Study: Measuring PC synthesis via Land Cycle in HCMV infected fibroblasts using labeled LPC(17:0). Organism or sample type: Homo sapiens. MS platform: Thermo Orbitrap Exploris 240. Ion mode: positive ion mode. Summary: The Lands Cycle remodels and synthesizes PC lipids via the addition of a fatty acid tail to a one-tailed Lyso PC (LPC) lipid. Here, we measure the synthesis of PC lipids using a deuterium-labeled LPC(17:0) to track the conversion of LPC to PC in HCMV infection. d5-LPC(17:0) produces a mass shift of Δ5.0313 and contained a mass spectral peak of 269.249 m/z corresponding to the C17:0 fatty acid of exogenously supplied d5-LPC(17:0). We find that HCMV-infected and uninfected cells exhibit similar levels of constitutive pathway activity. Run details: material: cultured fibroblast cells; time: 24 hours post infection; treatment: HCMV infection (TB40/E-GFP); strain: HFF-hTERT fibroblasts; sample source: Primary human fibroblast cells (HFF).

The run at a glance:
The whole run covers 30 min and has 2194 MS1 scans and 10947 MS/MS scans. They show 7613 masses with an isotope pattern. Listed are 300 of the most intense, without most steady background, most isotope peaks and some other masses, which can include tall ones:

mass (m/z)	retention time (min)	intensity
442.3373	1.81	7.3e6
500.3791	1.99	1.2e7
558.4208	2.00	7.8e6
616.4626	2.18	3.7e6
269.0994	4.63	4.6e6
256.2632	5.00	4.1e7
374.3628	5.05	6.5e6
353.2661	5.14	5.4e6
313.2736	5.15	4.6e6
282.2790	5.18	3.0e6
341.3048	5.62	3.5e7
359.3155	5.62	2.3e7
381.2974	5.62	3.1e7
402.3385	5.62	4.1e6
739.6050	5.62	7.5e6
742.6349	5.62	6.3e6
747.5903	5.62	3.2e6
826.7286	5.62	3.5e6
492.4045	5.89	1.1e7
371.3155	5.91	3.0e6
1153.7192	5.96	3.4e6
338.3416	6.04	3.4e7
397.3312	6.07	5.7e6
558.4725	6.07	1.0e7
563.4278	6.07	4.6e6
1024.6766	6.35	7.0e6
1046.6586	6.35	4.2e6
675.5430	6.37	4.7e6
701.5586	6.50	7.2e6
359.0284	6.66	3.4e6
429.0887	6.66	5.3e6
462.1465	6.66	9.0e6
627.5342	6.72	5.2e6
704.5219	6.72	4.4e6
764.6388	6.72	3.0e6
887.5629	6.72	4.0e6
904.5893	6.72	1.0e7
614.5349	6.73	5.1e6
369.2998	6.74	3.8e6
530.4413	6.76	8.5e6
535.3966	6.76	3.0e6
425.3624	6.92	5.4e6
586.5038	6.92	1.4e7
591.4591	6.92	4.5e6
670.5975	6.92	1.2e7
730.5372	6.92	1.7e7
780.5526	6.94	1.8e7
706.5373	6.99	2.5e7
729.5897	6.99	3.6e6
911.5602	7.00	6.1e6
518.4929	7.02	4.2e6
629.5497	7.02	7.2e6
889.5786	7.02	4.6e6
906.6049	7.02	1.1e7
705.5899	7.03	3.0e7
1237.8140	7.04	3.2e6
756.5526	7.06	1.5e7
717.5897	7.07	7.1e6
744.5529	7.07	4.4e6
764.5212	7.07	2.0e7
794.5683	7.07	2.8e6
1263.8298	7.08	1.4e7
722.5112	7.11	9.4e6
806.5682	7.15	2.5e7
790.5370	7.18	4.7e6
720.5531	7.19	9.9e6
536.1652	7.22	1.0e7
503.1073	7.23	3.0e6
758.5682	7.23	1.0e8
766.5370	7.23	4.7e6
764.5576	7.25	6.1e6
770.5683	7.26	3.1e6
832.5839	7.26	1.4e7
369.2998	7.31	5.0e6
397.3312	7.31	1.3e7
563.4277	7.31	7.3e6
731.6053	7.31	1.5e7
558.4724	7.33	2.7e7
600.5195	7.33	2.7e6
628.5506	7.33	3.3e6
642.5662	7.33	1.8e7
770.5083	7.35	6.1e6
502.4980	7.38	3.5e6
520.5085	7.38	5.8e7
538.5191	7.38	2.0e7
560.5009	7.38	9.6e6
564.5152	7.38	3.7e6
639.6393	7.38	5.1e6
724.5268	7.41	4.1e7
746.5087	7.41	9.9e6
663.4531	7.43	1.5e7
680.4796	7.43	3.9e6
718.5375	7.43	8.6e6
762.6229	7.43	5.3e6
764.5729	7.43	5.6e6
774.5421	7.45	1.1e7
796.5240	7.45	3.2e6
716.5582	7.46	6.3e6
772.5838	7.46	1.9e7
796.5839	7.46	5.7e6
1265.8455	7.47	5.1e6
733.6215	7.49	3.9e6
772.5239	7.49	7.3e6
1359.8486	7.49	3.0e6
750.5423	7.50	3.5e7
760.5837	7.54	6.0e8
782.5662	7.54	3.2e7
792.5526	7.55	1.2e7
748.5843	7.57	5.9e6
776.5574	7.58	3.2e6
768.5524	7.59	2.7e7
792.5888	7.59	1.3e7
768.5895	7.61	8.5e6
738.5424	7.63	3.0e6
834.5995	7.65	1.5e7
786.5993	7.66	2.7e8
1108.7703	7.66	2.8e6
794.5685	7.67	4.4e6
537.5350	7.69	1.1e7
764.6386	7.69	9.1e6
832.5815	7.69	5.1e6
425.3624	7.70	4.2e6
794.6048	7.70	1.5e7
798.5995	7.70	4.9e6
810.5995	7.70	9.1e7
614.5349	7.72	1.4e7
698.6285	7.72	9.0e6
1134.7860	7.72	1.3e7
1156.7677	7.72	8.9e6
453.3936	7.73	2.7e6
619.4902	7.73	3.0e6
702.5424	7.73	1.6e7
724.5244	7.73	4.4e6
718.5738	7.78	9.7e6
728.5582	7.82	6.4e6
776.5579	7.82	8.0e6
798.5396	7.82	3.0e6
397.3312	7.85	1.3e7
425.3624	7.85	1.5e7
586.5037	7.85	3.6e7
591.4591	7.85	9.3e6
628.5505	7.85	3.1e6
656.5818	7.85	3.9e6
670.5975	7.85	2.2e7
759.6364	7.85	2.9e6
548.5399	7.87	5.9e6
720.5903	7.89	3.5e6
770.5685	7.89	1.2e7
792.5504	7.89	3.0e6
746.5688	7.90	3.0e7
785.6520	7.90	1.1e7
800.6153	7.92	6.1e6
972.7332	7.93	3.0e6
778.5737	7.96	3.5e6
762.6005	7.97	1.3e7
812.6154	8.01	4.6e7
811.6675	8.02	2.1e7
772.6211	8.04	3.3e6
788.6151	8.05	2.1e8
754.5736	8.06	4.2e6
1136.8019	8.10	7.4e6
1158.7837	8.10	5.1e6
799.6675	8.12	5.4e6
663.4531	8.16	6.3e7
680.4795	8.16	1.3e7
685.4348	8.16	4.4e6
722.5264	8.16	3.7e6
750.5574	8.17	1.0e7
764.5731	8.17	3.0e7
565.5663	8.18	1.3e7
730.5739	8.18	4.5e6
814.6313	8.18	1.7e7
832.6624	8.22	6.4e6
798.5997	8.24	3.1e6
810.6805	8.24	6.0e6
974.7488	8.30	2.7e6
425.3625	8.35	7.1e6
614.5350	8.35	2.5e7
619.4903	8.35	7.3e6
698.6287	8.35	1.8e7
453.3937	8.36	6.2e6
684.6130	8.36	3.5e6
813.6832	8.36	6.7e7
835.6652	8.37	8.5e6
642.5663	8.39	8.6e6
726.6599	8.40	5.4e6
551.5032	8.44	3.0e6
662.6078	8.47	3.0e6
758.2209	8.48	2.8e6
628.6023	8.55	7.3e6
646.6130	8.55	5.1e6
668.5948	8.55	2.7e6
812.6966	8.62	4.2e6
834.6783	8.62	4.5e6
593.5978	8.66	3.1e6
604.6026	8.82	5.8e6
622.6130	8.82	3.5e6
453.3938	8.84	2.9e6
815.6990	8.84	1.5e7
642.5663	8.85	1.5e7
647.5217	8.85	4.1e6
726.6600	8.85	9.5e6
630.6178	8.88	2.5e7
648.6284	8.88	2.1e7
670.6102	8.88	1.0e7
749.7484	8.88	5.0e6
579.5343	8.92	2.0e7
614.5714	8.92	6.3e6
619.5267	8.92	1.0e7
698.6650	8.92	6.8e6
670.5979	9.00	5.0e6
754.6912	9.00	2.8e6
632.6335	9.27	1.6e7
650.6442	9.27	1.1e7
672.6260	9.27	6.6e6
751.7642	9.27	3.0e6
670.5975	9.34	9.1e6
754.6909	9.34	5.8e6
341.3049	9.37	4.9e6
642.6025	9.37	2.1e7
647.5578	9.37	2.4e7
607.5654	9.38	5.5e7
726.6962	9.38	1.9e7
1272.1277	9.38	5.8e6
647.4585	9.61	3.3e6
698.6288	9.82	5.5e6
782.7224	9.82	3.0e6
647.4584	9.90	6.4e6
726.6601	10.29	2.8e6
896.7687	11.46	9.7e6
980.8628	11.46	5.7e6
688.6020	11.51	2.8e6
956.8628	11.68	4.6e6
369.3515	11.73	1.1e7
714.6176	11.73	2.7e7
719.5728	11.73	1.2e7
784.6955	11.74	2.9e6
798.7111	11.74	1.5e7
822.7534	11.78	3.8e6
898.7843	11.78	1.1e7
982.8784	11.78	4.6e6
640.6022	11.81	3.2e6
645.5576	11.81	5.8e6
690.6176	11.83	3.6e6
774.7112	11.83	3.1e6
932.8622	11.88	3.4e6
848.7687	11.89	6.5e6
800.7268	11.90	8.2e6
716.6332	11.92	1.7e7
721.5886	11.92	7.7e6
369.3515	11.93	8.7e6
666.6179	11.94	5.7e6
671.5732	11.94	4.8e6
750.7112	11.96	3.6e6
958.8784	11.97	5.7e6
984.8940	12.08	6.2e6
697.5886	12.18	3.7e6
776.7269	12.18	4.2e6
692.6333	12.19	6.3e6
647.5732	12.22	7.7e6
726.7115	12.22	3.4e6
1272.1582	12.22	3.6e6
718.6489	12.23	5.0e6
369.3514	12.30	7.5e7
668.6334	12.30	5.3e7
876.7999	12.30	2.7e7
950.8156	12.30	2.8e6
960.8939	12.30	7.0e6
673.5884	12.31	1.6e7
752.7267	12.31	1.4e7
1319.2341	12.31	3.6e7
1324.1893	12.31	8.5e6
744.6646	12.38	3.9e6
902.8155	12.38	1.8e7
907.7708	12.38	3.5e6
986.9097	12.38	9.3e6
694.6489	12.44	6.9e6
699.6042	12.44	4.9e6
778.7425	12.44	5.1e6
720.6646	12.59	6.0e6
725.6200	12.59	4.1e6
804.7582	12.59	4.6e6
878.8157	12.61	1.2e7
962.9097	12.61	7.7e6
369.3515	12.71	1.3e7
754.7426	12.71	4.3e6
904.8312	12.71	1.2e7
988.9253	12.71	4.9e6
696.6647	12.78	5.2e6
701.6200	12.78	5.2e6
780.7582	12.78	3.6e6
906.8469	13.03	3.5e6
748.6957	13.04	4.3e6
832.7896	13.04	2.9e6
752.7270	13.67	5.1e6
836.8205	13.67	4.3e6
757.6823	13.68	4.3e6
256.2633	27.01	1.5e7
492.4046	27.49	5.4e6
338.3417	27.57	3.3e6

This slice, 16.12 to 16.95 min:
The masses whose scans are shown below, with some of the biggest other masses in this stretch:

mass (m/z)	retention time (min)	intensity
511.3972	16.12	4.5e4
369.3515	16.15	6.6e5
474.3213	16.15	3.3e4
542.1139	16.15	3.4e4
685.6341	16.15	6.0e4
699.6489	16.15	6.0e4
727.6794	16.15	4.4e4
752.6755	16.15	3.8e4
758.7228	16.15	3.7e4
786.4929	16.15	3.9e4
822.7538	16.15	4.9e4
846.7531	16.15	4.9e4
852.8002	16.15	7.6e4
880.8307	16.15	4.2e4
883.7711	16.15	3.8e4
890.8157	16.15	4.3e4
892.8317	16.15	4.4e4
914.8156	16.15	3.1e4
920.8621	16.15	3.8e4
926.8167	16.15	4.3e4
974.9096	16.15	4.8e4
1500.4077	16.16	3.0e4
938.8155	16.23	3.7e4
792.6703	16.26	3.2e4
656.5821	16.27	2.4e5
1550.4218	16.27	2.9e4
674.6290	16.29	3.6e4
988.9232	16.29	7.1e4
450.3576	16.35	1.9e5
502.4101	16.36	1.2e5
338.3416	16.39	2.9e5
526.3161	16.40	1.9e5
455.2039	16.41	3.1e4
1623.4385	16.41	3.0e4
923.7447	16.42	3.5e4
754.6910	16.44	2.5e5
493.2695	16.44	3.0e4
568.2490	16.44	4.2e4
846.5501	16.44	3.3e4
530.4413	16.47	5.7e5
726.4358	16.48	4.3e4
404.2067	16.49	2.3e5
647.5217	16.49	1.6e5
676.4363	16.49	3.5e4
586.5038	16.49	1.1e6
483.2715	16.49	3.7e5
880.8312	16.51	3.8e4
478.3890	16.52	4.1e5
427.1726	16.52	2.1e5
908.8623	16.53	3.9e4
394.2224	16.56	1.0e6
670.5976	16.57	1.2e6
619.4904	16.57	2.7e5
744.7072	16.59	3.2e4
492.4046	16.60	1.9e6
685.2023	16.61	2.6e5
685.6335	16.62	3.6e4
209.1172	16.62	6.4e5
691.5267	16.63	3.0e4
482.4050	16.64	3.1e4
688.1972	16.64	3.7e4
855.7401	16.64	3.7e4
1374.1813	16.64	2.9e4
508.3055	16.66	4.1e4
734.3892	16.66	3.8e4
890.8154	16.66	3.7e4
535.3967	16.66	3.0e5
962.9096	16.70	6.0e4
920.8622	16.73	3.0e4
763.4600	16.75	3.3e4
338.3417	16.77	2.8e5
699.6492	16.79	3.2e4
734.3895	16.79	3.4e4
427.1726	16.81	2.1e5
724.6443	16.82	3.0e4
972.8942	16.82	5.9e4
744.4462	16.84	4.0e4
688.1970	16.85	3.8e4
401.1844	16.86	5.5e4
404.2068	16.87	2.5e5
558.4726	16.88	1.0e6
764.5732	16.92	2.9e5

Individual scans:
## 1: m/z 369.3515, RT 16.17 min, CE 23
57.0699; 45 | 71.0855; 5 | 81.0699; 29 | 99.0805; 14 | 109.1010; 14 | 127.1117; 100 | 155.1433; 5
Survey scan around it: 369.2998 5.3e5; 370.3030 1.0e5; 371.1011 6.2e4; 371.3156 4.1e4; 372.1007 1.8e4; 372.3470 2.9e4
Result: Ion formula probably C27H45+. Possibly formed in the source. The spectrum may be mixed.

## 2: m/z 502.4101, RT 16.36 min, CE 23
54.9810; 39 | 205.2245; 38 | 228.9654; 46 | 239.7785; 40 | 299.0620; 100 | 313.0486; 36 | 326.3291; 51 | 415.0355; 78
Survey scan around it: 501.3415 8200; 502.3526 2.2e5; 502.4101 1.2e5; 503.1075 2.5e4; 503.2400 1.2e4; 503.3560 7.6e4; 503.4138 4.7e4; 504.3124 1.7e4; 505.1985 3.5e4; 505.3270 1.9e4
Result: Reads as siloxane background ion. A better scan would help confirm this. The spectrum may be mixed.

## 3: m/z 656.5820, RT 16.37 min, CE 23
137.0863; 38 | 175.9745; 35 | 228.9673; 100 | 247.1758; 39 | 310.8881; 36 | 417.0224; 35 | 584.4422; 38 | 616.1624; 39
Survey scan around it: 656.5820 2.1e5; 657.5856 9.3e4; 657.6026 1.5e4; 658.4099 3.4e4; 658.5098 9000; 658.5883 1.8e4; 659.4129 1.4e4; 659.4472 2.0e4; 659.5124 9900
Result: Ion formula probably C39H78NO6+. A better scan would help confirm this. Much of the strong signal is not assigned to this ion.

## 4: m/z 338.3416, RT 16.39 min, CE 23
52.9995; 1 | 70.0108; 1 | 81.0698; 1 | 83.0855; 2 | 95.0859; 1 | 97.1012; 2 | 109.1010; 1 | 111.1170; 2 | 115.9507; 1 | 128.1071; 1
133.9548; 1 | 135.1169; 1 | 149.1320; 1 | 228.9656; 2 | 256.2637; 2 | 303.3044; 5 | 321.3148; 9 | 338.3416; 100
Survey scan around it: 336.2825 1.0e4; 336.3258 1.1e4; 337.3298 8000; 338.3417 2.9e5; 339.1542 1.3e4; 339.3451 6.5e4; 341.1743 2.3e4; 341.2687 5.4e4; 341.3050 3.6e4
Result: Tentatively the lipid FA 22:1 amide (C22H43NO, [M+H]+).
Peak formulas, by exact mass: 81.0698 = C6H9+; 83.0855 = C6H11+; 95.0859 = C7H11+; 97.1012 = C7H13+; 109.1010 = C8H13+; 111.1170 = C8H15+; 128.1071 = C7H14NO+; 135.1169 = C10H15+; 149.1320 = C11H17+; 256.2637 = C16H34NO+ (loss of C6H10); 303.3044 = C22H39+ (loss of H2O + NH3); 321.3148 = C22H41O+ (loss of NH3); 338.3416 = precursor

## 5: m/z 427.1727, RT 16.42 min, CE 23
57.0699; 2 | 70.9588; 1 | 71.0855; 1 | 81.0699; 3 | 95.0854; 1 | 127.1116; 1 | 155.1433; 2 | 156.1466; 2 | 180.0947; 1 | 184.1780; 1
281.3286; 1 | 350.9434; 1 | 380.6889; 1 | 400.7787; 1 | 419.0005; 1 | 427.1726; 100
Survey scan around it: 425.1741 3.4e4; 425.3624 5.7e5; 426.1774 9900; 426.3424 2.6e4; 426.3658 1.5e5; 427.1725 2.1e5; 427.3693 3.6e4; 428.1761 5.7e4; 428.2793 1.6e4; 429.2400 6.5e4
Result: Ion formula probably C22H28NaO7+. A better scan would help confirm this.

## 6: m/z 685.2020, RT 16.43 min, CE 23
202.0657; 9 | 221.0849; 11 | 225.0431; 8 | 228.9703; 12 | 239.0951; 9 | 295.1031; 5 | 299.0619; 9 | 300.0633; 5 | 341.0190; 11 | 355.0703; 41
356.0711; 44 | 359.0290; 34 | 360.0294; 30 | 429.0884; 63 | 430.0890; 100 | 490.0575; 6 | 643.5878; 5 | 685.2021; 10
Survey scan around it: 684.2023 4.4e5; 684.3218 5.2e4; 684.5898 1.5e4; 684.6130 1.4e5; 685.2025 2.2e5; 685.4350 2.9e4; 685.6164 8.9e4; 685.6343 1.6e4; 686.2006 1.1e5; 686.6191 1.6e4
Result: Reads as siloxane background ion. The spectrum may be mixed.

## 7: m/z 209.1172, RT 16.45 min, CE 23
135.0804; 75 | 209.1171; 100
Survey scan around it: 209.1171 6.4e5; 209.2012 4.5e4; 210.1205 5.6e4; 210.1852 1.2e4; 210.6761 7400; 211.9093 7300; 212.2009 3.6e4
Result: C12H17O3+; most likely C12H16O3 as [M+H]+. No structure assigned.
Peak formulas, by exact mass: 135.0804 = C9H11O+ (loss of C3H6O2); 209.1171 = precursor

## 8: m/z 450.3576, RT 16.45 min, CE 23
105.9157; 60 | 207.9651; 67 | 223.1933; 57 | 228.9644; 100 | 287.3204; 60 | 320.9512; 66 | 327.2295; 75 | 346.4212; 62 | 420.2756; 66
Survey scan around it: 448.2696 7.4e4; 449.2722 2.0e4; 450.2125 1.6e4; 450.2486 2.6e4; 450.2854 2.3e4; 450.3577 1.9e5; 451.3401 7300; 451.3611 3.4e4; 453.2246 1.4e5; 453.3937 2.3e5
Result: Ion formula probably C27H48NO4+. Much of the strong signal is not assigned to this ion.

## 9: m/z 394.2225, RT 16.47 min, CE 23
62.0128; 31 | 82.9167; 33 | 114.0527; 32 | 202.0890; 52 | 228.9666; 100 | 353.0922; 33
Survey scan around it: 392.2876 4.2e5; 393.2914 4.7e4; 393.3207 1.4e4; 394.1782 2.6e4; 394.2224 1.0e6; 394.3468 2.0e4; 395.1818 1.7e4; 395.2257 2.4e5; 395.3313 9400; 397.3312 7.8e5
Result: Ion formula probably C21H32NO6+. A better scan would help confirm this.

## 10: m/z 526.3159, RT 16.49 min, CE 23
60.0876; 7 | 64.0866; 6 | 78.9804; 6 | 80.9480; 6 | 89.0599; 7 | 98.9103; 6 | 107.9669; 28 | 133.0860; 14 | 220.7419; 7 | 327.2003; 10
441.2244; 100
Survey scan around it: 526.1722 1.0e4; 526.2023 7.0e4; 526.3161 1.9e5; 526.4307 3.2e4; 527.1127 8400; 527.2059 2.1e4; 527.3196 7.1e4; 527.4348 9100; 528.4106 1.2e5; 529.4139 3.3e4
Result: No annotation.

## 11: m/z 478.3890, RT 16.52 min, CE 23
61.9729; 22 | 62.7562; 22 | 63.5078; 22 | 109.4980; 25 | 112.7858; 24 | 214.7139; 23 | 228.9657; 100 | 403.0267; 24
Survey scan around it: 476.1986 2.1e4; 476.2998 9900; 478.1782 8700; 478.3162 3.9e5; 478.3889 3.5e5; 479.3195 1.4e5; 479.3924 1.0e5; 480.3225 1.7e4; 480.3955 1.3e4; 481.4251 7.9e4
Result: Ion formula probably C29H52NO4+. Much of the strong signal is not assigned to this ion. The spectrum may be mixed.

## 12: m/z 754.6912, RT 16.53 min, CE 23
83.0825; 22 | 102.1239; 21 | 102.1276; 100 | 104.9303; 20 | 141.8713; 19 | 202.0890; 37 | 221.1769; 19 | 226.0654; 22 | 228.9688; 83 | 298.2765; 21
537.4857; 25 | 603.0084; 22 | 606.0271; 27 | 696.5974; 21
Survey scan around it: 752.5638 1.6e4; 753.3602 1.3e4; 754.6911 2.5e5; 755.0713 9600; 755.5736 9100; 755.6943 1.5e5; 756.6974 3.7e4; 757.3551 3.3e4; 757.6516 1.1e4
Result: Ion formula probably C46H92NO6+. Much of the strong signal is not assigned to this ion.

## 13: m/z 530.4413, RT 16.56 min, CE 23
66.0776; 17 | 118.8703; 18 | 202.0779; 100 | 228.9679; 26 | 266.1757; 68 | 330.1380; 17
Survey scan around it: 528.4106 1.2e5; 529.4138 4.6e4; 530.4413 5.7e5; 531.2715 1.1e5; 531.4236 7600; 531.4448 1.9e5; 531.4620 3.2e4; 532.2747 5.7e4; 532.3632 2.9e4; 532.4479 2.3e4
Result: Ion formula probably C30H60NO6+. A better scan would help confirm this.

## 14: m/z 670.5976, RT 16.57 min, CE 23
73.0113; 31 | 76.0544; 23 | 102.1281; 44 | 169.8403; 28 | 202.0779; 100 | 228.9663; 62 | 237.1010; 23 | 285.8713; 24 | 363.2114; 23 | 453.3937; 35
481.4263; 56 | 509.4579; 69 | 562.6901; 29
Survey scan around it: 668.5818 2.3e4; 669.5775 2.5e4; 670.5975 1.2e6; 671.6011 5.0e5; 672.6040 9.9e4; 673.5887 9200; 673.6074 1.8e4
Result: Ion formula probably C40H80NO6+.

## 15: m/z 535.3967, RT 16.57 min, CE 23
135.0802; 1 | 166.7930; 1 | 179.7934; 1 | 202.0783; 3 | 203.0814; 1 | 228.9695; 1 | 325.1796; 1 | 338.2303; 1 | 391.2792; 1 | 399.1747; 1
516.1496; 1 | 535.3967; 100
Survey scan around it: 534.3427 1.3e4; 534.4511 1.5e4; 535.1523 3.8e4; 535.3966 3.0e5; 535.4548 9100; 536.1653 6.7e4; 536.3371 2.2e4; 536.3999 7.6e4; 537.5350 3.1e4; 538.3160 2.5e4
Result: Ion formula probably C30H56NaO6+. Another ion of the same compound would help confirm this.

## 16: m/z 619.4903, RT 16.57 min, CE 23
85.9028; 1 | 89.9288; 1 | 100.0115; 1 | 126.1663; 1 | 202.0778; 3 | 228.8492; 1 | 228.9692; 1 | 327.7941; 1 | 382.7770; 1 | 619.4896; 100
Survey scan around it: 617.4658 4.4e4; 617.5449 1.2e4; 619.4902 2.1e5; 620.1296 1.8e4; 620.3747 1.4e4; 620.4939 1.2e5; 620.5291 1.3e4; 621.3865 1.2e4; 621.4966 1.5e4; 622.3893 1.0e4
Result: The ion is C36H68NaO6+. Another ion of the same compound would help confirm this.

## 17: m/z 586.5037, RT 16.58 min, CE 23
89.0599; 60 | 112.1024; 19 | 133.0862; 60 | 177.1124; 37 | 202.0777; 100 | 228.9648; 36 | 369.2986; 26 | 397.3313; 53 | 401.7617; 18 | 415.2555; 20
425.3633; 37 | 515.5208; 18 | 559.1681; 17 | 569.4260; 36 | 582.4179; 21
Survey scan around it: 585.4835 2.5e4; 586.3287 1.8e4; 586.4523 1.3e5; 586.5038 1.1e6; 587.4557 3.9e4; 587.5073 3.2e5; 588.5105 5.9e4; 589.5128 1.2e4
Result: The ion is C34H68NO6+.

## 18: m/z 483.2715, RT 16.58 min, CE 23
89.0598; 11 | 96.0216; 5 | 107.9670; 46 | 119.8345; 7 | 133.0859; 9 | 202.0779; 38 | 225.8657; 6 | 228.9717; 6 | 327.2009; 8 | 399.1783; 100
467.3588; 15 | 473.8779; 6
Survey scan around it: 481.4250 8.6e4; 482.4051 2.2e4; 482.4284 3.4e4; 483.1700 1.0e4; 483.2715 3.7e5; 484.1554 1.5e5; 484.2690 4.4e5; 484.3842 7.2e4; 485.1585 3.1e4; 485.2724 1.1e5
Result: Unknown.

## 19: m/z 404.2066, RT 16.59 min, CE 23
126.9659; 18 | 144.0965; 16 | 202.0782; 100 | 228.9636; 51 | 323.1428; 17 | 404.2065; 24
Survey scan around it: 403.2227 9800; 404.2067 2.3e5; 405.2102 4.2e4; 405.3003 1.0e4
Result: Ion formula probably C22H30NO6+. A better scan would help confirm this.

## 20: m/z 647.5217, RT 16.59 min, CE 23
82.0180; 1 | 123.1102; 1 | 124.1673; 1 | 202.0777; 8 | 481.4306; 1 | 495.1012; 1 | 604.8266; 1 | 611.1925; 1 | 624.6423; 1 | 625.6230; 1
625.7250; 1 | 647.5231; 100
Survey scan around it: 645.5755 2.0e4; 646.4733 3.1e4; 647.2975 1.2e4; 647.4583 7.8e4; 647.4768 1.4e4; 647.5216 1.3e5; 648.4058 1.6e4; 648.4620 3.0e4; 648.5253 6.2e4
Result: The ion is C38H72NaO6+. Another ion of the same compound would help confirm this.

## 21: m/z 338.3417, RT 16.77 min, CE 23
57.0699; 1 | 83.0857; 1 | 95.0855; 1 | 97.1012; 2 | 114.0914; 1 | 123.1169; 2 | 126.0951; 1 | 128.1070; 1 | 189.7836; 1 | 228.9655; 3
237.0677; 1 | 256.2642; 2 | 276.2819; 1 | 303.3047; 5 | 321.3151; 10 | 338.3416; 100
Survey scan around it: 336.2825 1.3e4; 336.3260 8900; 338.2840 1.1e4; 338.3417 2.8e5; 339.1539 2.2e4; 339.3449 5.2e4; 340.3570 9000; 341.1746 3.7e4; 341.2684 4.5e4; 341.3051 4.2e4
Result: Tentatively the lipid FA 22:1 amide (C22H43NO, [M+H]+).
Peak formulas, by exact mass: 57.0699 = C4H9+; 83.0857 = C6H11+; 95.0855 = C7H11+; 97.1012 = C7H13+; 114.0914 = C6H12NO+; 123.1169 = C9H15+; 128.1070 = C7H14NO+; 256.2642 = C16H34NO+ (loss of C6H10); 303.3047 = C22H39+ (loss of H2O + NH3); 321.3151 = C22H41O+ (loss of NH3); 338.3416 = precursor

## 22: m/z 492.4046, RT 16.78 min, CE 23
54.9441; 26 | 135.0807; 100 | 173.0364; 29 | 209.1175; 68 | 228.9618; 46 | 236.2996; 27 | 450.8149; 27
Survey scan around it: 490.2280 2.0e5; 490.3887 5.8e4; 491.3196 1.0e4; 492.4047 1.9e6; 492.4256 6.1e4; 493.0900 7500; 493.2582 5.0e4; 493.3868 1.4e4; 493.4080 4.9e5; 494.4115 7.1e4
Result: Ion formula probably C30H54NO4+. A better scan would help confirm this.
Peak formulas, by exact mass: 135.0807 = C9H11O+; 209.1175 = C12H17O3+

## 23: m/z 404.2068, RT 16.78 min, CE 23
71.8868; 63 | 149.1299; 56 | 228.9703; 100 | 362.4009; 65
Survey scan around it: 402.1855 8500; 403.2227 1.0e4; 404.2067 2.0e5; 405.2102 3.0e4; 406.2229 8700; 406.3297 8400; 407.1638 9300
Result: Ion formula probably C22H30NO6+. A better scan would help confirm this. Much of the strong signal is not assigned to this ion.

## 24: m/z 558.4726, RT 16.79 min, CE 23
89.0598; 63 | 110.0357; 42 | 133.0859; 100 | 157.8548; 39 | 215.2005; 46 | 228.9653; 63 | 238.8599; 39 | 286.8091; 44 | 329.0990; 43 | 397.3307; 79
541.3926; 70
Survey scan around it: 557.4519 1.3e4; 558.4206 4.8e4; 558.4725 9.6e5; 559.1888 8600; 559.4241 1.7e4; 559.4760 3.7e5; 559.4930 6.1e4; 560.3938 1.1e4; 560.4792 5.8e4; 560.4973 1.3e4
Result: C32H64NO6+; most likely C32H60O6 as [M+NH4]+. No structure assigned.
Peak formulas, by exact mass: 110.0357 = C6H6O2+•; 215.2005 = C13H27O2+; 397.3307 = C24H45O4+
Possible structures for C32H60O6 [M+NH4]+ (probability): 2,2-bis(octanoyloxymethyl)butyl decanoate, CCCCCCCCCC(=O)OCC(CC)(COC(=O)CCCCCCC)COC(=O)CCCCCCC 0.09; something else 0.91

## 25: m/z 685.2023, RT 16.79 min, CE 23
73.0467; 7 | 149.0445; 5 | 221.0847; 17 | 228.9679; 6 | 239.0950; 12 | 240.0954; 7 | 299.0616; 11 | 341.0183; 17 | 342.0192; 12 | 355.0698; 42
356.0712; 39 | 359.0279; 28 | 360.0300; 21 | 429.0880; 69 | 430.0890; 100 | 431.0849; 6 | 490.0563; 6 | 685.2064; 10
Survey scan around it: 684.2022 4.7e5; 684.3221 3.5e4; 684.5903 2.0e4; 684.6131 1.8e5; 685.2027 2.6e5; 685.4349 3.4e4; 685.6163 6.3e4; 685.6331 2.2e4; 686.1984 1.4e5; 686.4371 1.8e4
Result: Reads as siloxane background ion. The spectrum may be mixed.

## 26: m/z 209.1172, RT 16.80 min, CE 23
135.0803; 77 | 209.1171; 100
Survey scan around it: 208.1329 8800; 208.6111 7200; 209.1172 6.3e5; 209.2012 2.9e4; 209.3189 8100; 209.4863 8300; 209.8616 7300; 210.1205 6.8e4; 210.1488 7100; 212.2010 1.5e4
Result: C12H17O3+; most likely C12H16O3 as [M+H]+. No structure assigned.
Peak formulas, by exact mass: 135.0803 = C9H11O+ (loss of C3H6O2); 209.1171 = precursor

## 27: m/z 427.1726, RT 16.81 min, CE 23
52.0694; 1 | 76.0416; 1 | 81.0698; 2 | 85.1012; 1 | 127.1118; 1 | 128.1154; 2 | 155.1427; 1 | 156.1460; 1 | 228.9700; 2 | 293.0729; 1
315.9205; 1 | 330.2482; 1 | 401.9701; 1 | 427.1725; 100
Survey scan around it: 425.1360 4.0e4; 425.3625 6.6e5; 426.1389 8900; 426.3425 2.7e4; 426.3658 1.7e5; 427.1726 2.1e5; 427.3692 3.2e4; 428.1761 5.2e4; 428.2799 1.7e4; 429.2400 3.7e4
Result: Ion formula probably C22H28NaO7+. Another ion of the same compound would help confirm this.

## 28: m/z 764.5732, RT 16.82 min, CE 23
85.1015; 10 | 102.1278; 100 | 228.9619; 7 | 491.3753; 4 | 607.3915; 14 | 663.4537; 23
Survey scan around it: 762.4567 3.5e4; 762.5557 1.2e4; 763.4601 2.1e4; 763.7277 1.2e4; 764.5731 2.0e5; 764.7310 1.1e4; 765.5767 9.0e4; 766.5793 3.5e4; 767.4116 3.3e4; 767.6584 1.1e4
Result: Unknown.

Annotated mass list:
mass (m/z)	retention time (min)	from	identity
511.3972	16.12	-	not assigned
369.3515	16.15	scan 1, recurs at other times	tentatively C27H45+ (the spectrum may be mixed) (perhaps background, or a peak's tail)
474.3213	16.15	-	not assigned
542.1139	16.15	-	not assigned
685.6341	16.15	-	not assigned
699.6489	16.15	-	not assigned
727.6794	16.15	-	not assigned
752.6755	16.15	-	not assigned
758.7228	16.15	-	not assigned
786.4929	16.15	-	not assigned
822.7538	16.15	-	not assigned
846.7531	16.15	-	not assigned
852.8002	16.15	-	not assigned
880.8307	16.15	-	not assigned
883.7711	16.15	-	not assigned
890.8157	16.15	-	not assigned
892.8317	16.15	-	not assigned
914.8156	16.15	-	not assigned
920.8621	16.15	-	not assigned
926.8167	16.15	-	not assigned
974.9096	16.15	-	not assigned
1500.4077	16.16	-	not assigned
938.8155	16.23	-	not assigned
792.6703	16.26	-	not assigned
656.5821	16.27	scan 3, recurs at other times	tentatively C39H78NO6+ (the spectrum may be mixed) (perhaps background, or a peak's tail)
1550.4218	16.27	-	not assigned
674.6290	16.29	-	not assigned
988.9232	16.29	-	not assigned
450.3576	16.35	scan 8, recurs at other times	tentatively C27H48NO4+ (the spectrum may be mixed) (perhaps background, or a peak's tail)
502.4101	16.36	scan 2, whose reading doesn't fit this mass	not assigned
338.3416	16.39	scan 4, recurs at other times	tentatively FA 22:1 amide, C22H43NO [M+H]+, usually a lab contaminant (perhaps background, or a peak's tail)
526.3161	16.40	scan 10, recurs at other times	not assigned (perhaps background, or a peak's tail)
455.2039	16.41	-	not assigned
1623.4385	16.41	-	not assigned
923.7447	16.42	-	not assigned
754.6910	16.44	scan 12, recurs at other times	tentatively C46H92NO6+ (the spectrum may be mixed) (perhaps background, or a peak's tail)
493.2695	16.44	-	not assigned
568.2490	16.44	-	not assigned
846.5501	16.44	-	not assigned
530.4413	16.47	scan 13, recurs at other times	tentatively C30H60NO6+ (perhaps background, or a peak's tail)
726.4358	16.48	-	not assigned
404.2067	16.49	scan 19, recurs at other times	tentatively C22H30NO6+ (perhaps background, or a peak's tail)
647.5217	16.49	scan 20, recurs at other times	probably C38H72NaO6+ (perhaps background, or a peak's tail)
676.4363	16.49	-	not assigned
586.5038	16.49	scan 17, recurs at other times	probably C34H68NO6+ (perhaps background, or a peak's tail)
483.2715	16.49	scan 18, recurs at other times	not assigned (perhaps background, or a peak's tail)
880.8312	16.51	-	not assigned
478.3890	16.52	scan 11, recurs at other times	tentatively C29H52NO4+ (the spectrum may be mixed) (perhaps background, or a peak's tail)
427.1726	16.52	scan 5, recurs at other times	tentatively C22H28NaO7+ (perhaps background, or a peak's tail)
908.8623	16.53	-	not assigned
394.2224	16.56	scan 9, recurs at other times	tentatively C21H32NO6+ (perhaps background, or a peak's tail)
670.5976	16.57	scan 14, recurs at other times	tentatively C40H80NO6+ (perhaps background, or a peak's tail)
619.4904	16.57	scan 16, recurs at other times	probably C36H68NaO6+ (perhaps background, or a peak's tail)
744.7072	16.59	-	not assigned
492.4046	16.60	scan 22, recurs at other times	tentatively C30H54NO4+ (perhaps background, or a peak's tail)
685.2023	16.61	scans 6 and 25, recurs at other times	probably a siloxane background ion (perhaps background, or a peak's tail)
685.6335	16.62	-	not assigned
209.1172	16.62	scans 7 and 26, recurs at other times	probably C12H16O3 [M+H]+ (perhaps background, or a peak's tail)
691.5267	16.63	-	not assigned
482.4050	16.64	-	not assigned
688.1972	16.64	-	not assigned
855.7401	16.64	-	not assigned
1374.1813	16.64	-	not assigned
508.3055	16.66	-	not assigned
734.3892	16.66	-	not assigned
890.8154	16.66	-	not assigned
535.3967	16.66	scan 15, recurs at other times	tentatively C30H56NaO6+ (perhaps background, or a peak's tail)
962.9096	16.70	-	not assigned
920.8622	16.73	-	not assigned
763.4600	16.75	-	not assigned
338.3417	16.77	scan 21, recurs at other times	tentatively FA 22:1 amide, C22H43NO [M+H]+, usually a lab contaminant (perhaps background, or a peak's tail)
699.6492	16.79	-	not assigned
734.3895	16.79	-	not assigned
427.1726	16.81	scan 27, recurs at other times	tentatively C22H28NaO7+ (perhaps background, or a peak's tail)
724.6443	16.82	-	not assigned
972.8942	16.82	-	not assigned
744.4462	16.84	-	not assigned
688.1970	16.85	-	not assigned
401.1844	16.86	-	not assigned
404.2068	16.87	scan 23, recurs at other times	tentatively C22H30NO6+ (the spectrum may be mixed) (perhaps background, or a peak's tail)
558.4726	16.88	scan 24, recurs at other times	probably C32H60O6 [M+NH4]+ (perhaps background, or a peak's tail)
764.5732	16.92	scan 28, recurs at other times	not assigned (perhaps background, or a peak's tail)